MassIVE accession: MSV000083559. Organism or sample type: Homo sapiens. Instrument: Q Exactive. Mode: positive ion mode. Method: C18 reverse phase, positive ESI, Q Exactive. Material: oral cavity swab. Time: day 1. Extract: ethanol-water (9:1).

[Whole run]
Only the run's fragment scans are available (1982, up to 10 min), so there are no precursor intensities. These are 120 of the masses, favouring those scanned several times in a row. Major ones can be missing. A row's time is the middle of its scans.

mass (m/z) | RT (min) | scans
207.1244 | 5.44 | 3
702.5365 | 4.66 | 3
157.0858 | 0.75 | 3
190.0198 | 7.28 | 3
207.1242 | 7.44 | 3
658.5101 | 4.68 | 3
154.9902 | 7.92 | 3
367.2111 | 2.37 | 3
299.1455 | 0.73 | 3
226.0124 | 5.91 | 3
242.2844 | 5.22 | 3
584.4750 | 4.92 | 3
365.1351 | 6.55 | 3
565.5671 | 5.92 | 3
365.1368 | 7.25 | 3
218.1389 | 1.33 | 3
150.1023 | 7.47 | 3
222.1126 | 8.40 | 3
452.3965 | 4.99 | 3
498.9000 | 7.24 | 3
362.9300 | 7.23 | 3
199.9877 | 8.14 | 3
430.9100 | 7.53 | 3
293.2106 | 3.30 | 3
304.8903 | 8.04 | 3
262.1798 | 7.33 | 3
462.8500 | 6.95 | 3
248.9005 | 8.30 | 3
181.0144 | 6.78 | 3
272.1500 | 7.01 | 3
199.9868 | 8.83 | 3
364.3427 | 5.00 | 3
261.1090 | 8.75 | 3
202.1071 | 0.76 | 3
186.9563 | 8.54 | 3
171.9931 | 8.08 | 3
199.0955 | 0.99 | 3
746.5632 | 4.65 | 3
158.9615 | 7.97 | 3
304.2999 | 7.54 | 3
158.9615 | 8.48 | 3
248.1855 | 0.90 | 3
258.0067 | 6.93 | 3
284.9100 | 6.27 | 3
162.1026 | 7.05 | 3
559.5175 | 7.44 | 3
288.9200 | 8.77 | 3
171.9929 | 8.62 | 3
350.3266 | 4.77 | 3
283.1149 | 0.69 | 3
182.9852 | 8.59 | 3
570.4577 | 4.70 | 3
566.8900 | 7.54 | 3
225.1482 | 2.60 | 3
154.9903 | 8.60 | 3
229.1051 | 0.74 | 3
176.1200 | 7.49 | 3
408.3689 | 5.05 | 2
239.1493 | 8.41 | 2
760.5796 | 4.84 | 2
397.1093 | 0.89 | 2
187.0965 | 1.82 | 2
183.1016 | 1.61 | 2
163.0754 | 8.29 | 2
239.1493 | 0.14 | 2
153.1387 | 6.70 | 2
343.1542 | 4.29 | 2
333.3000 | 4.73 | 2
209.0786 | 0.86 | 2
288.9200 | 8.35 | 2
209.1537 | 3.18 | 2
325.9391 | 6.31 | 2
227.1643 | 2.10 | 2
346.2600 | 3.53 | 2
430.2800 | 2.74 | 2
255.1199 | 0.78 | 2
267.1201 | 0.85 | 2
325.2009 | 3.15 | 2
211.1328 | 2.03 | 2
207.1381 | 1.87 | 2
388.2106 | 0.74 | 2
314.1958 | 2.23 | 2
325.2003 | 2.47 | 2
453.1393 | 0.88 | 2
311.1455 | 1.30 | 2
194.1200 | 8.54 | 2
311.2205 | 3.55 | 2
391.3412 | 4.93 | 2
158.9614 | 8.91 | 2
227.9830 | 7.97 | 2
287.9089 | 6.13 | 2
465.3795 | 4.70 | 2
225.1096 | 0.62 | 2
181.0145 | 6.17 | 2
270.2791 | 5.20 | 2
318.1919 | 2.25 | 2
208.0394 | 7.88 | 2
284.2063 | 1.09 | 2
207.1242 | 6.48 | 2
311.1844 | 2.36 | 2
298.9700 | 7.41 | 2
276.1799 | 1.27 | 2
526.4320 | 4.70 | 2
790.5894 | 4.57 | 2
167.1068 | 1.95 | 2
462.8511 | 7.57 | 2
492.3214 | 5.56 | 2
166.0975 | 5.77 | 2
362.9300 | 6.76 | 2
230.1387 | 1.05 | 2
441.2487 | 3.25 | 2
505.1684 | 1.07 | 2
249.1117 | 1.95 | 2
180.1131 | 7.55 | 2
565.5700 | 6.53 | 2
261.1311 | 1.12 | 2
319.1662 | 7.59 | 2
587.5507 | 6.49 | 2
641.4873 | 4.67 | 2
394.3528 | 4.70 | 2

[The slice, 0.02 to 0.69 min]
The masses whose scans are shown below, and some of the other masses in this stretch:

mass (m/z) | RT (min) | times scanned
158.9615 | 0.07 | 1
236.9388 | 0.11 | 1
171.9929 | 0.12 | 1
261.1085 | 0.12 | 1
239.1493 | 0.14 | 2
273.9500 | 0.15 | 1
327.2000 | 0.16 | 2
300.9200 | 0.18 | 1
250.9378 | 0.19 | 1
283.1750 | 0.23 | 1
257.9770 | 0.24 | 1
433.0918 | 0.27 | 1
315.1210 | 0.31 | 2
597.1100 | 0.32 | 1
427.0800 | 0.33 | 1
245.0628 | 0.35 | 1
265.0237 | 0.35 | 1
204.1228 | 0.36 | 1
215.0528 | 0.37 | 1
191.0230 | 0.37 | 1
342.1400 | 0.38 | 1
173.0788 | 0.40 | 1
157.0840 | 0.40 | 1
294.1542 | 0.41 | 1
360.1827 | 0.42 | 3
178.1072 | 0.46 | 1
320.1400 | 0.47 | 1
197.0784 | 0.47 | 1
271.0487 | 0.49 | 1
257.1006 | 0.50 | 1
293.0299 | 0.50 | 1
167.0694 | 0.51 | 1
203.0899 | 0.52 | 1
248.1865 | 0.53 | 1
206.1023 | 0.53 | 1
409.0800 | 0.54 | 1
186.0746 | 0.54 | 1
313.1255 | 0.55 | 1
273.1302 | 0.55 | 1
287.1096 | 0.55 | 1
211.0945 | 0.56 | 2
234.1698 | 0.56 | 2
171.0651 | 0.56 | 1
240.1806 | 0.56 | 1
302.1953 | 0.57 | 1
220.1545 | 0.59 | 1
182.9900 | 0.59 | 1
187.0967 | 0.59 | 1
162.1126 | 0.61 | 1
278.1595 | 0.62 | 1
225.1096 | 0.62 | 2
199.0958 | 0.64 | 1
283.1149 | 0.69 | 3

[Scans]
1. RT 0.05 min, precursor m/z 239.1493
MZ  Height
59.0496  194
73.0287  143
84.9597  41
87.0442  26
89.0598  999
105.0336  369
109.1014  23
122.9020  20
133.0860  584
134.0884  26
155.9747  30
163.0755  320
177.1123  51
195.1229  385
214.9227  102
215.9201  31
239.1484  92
[M+H]+ of C10H22O6; probably pentaethylene glycol, OCCOCCOCCOCCOCCO or a near isomer. Confidence 0.76. Likely class: Organooxygen compounds.
Candidates for C10H22O6 [M+H]+, with the chance of each: pentaethylene glycol, OCCOCCOCCOCCOCCO 0.47; other 0.53
Fragment ions: 59.0496 C3H7O+; 73.0287 C3H5O2+; 89.0598 C4H9O2+; 105.0336 C7H5O+; 133.0860 C6H13O3+; 177.1123 C8H17O4+; 195.1229 C8H19O5+; 239.1484 precursor

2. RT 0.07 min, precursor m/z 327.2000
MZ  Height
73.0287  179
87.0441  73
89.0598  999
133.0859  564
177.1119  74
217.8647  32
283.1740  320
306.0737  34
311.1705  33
[M+H]+ of C14H30O8; best candidate, uncertain: heptaethylene glycol, OCCOCCOCCOCCOCCOCCOCCO. Confidence 0.59. Likely class: Organooxygen compounds.
Candidates for C14H30O8 [M+H]+, with the chance of each: heptaethylene glycol, OCCOCCOCCOCCOCCOCCOCCO 0.59; other 0.41
Fragment ions: 73.0287 C3H5O2+; 87.0441 C4H7O2+; 89.0598 C4H9O2+; 133.0859 C6H13O3+; 177.1119 C8H17O4+; 283.1740 C12H27O7+

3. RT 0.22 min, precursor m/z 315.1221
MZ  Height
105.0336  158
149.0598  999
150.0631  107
[M+H]+ of C18H18O5, probably Diethylene glycol dibenzoate, O=C(OCCOCCOC(=O)c1ccccc1)c1ccccc1. Confidence 0.84.
Candidates for C18H18O5 [M+H]+, with the chance of each: Diethylene glycol dibenzoate, O=C(OCCOCCOC(=O)c1ccccc1)c1ccccc1 0.84; other 0.16
Fragment ions: 105.0336 C7H5O+ benzoyl; 149.0598 C9H9O2+ (*CCOC(=O)c1ccccc1)

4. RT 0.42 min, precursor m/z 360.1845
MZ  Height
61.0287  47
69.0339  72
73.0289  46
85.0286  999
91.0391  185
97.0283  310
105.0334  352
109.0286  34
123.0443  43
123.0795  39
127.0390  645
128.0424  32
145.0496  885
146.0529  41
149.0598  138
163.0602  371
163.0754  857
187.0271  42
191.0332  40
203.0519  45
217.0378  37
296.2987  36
Best ion formula, uncertain: C13H30NO10+. A better scan would help confirm this. Confidence 0.78.
Fragment ions: 61.0287 C2H5O2+; 69.0339 C4H5O+; 73.0289 C3H5O2+; 85.0286 C4H5O2+; 91.0391 C3H7O3+; 97.0283 C5H5O2+; 105.0334 C7H5O+; 123.0443 C7H7O2+; 127.0390 C6H7O3+; 145.0496 C6H9O4+; 149.0598 C9H9O2+; 163.0602 C6H11O5+; 163.0754 C10H11O2+; 191.0332 C10H7O4+

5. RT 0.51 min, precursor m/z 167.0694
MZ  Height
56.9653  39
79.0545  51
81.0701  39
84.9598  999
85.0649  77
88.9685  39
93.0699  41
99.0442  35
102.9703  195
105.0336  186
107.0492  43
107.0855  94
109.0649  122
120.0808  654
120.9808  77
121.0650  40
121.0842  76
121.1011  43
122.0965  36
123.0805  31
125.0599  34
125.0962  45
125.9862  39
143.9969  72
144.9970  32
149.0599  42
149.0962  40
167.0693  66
Fragments with one fitting formula: 107.0855 C8H11+, 79.0545 C6H7+.

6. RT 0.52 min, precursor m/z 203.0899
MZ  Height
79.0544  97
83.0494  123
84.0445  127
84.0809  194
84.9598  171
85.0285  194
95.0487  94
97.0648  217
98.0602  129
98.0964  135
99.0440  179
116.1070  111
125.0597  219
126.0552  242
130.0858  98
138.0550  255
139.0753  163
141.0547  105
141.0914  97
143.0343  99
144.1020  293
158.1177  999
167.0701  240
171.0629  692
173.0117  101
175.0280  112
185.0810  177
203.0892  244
Neutral losses: CH4O to 171.0629, 2 H2O to 167.0701. Fragments with one fitting formula: 141.0914 C8H13O2+, 98.0964 C6H12N+, 85.0285 C4H5O2+, 84.0809 C5H10N+, 84.0445 C4H6NO+, 83.0494 C5H7O+, 79.0544 C6H7+.

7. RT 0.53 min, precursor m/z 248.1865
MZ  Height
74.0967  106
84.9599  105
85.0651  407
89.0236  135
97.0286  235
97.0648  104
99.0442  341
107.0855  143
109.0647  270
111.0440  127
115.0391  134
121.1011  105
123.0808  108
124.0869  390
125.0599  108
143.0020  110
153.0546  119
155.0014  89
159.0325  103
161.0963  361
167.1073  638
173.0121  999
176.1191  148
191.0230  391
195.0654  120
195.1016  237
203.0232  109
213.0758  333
Ion formula C12H26NO4+; adduct and structure open. A better scan would help confirm this.

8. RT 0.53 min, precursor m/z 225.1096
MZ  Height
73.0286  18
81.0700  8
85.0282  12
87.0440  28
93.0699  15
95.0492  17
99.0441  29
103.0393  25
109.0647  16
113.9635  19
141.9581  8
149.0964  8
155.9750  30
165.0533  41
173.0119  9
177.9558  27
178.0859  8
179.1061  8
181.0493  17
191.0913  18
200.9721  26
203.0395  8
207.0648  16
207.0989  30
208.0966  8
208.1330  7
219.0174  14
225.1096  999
Likely formula C10H18O4 ([M+Na]+, ion C10H18NaO4+).

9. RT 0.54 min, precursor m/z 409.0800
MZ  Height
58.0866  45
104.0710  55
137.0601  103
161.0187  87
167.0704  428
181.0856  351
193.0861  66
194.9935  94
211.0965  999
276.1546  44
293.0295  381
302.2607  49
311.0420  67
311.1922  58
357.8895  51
Ranked ion formulas (unconfirmed): C17H18N2O8P+ 0.54. If right, neutral C17H17N2O8P, [M+H]+. Under C17H18N2O8P+: assigned product ions: 311.0420 C12H12N2O6P+, 211.0965 C11H15O4+, 193.0861 C11H13O3+, 181.0856 C10H13O3+, 167.0704 C9H11O3+, 161.0187 C4H5N2O5+, 137.0601 C8H9O2+, 104.0710 C4H10NO2+.

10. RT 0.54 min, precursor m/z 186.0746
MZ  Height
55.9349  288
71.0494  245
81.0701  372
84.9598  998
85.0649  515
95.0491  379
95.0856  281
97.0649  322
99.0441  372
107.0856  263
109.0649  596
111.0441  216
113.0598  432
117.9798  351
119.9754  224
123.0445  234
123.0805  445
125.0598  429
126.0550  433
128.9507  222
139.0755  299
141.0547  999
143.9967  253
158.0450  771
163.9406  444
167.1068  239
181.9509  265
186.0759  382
Fragments with one fitting formula: 123.0445 C7H7O2+, 107.0856 C8H11+, 81.0701 C6H9+, 71.0494 C4H7O+.

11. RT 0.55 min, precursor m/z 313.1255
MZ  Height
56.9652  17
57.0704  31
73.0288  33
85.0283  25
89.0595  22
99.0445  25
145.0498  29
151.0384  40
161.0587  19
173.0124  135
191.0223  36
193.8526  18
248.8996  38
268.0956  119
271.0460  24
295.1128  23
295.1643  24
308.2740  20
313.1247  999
Fragments with one fitting formula: 99.0445 C5H7O2+, 89.0595 C4H9O2+, 85.0283 C4H5O2+, 73.0288 C3H5O2+, 57.0704 C4H9+.

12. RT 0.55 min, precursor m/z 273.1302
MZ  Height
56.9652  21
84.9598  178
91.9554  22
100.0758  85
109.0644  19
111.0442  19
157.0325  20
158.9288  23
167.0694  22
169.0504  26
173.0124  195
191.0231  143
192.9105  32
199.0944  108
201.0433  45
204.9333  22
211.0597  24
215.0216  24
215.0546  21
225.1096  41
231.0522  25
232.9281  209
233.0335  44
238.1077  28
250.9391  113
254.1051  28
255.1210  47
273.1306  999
Best ion formula, uncertain: C11H22NaO6+. A better scan would help confirm this.

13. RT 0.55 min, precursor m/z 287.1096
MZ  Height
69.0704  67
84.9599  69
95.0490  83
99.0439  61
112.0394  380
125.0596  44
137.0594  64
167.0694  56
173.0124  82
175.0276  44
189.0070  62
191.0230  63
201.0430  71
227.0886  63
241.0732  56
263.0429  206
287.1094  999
Neutral losses: C2H4O2 to 227.0886. Fragments with one fitting formula: 112.0394 C5H6NO2+, 69.0704 C5H9+.

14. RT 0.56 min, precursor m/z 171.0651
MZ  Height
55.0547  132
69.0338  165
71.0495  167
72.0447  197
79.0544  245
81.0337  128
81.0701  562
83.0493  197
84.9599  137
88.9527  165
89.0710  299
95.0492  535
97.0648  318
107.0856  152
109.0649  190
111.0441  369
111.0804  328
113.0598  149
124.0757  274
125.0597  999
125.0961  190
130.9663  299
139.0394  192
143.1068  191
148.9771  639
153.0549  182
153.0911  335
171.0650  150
Likely formula C8H10O4 ([M+H]+, ion C8H11O4+). Confidence 0.87.
Fragment ions: 55.0547 C4H7+; 69.0338 C4H5O+; 71.0495 C4H7O+; 79.0544 C6H7+; 81.0337 C5H5O+; 81.0701 C6H9+; 83.0493 C5H7O+; 95.0492 C6H7O+; 97.0648 C6H9O+; 109.0649 C7H9O+; 111.0441 C6H7O2+; 113.0598 C6H9O2+; 125.0597 C7H9O2+; 139.0394 C7H7O3+; 153.0549 C8H9O3+; 171.0650 precursor

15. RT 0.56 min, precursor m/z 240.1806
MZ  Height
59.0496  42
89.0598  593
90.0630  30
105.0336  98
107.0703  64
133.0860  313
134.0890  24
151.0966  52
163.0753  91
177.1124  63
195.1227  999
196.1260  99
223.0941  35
[M+NH4]+ of C10H22O5, probably 3,6,9,12-Tetraoxatetradecan-1-ol, CCOCCOCCOCCOCCO. Confidence 0.73.
Candidates for C10H22O5 [M+NH4]+, with the chance of each: 3,6,9,12-Tetraoxatetradecan-1-ol, CCOCCOCCOCCOCCO 0.73; other 0.27
Fragment ions: 59.0496 C3H7O+; 89.0598 C4H9O2+; 107.0703 C4H11O3+ (*OCCOCCO); 151.0966 C6H15O4+ (*OCCOCCOCCO); 177.1124 C8H17O4+; 195.1227 C8H19O5+

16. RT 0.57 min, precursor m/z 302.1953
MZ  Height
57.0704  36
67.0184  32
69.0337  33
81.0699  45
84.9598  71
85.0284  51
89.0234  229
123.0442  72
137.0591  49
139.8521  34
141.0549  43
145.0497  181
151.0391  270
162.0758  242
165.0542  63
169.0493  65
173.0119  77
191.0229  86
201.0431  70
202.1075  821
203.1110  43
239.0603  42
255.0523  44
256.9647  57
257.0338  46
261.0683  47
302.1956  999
Best ion formula, uncertain: C15H28NO5+. Confidence 0.56.
Candidates for C15H27NO5 [M+H]+, with the chance of each: CC1(C)CC(O)CC(C)(C)N1CCOC(=O)CCC(=O)O 0.22; CC1(C)CC(O)CC(C)(C)N1CCOC(=O)CCOC=O 0.08; other 0.70
Fragment ions: 57.0704 C4H9+; 81.0699 C6H9+; 85.0284 C4H5O2+; 89.0234 C3H5O3+; 123.0442 C7H7O2+; 137.0591 C8H9O2+; 141.0549 C7H9O3+; 145.0497 C6H9O4+; 151.0391 C8H7O3+; 162.0758 C6H12NO4+; 165.0542 C9H9O3+; 202.1075 C9H16NO4+; 302.1956 precursor

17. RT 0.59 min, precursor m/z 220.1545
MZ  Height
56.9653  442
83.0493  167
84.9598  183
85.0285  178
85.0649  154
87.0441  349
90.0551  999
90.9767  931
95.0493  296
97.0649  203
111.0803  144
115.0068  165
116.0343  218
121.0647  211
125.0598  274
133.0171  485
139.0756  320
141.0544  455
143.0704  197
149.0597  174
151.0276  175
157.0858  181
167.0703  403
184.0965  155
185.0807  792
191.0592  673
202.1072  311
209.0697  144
Comes out with scan 8, and together they fit one molecule, C10H18O4, as [M+Na]+ there and [M+NH4]+ here. So this ion is probably C10H22NO4+.

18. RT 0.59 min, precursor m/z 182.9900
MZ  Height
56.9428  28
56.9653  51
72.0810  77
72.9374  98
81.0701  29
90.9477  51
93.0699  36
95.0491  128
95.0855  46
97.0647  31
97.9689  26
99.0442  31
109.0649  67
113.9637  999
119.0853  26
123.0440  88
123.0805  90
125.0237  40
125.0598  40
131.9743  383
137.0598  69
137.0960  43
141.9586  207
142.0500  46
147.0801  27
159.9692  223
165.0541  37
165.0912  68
Reads as inorganic or metal-containing ion. A better scan would help confirm this. Confidence 0.78.

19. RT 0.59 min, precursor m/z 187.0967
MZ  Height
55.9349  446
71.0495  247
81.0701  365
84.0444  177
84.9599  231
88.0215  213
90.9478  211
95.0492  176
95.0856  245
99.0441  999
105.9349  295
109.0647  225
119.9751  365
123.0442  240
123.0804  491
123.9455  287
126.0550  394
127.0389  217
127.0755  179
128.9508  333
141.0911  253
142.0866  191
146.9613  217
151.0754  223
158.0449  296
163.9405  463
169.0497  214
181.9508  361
Likely formula C9H14O4 ([M+H]+, ion C9H15O4+).

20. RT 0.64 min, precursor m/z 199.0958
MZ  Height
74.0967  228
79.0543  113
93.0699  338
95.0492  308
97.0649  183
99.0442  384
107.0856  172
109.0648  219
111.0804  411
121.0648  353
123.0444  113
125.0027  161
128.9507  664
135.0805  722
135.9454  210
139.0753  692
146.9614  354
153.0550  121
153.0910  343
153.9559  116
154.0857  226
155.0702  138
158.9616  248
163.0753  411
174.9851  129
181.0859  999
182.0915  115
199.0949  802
Neutral losses: H2O to 181.0859, 2 H2O to 163.0753, C2H4O2 to 139.0753, CH2O2 + H2O to 135.0805. Fragments with one fitting formula: 153.0550 C8H9O3+, 123.0444 C7H7O2+, 107.0856 C8H11+, 93.0699 C7H9+, 79.0543 C6H7+.

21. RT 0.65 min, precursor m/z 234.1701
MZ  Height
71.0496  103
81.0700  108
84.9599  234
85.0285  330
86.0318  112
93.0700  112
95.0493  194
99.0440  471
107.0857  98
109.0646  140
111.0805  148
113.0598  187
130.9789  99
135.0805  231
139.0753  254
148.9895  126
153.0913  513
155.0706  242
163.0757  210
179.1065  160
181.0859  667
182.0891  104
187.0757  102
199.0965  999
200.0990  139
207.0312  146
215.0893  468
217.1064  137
Likely formula C11H20O4 ([M+NH4]+, ion C11H24NO4+).

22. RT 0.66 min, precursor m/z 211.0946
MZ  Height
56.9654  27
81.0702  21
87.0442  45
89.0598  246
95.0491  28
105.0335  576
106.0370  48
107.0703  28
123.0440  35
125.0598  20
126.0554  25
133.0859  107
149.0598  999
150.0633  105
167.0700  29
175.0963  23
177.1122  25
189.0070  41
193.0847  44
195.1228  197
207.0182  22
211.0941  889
Ion formula C9H16NaO4+; adduct and structure open. This ion alone may not settle the call.

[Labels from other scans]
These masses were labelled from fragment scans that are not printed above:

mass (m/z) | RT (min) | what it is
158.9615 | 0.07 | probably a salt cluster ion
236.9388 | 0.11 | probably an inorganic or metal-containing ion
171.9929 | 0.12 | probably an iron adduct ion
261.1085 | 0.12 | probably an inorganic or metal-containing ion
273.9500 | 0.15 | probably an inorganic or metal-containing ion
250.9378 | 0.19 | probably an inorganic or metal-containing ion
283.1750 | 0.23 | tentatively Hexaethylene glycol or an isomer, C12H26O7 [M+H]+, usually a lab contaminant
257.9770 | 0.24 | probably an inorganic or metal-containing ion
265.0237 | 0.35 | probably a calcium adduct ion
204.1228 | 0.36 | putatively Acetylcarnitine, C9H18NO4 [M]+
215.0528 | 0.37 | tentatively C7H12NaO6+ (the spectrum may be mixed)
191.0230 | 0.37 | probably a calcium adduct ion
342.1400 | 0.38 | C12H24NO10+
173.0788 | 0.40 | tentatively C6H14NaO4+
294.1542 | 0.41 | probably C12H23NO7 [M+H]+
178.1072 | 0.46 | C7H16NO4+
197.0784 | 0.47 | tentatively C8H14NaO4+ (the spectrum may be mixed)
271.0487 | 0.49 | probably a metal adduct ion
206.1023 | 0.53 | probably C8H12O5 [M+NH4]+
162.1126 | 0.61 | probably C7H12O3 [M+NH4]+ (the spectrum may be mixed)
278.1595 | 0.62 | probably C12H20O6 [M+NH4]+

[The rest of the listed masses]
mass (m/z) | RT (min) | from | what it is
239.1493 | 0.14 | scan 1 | likely pentaethylene glycol or an isomer, C10H22O6 [M+H]+, usually a lab contaminant
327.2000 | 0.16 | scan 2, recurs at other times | tentatively heptaethylene glycol, C14H30O8 [M+H]+, usually a lab contaminant (perhaps background, or a peak's tail)
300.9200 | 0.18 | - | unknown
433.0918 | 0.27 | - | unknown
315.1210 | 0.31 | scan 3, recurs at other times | likely Diethylene glycol dibenzoate, C18H18O5 [M+H]+, usually a lab contaminant (perhaps background, or a peak's tail)
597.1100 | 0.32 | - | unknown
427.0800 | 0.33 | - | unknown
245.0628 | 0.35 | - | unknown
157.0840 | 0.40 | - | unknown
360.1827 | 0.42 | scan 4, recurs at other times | tentatively C13H30NO10+ (perhaps background, or a peak's tail)
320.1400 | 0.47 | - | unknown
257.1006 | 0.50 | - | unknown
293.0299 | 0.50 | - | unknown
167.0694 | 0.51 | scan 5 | unknown
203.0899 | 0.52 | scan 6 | unknown
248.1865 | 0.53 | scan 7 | probably C12H26NO4+
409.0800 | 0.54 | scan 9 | unknown
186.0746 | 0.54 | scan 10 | unknown
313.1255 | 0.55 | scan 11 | unknown
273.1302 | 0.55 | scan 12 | tentatively C11H22NaO6+
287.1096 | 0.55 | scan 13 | unknown
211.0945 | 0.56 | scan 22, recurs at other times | probably C9H16NaO4+ (perhaps background, or a peak's tail)
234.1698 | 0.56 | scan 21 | probably C11H20O4 [M+NH4]+
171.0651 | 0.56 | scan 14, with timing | probably [M+H-H2O]+ of the molecule that gives 206.1023 (C8H12O5)
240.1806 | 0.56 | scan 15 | likely 3,6,9,12-Tetraoxatetradecan-1-ol, C10H22O5 [M+NH4]+, usually a lab contaminant
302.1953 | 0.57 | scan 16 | tentatively C15H28NO5+
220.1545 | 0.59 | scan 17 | tentatively C10H22NO4+
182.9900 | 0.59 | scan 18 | probably an inorganic or metal-containing ion
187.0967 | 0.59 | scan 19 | probably C9H14O4 [M+H]+
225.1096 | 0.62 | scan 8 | probably C10H18O4 [M+Na]+
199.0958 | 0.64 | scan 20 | unknown
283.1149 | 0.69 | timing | probably [M+Na]+ of the molecule that gives 278.1595 (C12H20O6)

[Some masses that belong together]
- At 0.53 min, 2 masses probably come from one molecule, C8H12O5: 206.1023 [M+NH4]+ and 171.0651 [M+H-H2O]+.
- At 0.62 min, 2 masses probably come from one molecule, C12H20O6: 278.1595 [M+NH4]+ and 283.1149 [M+Na]+.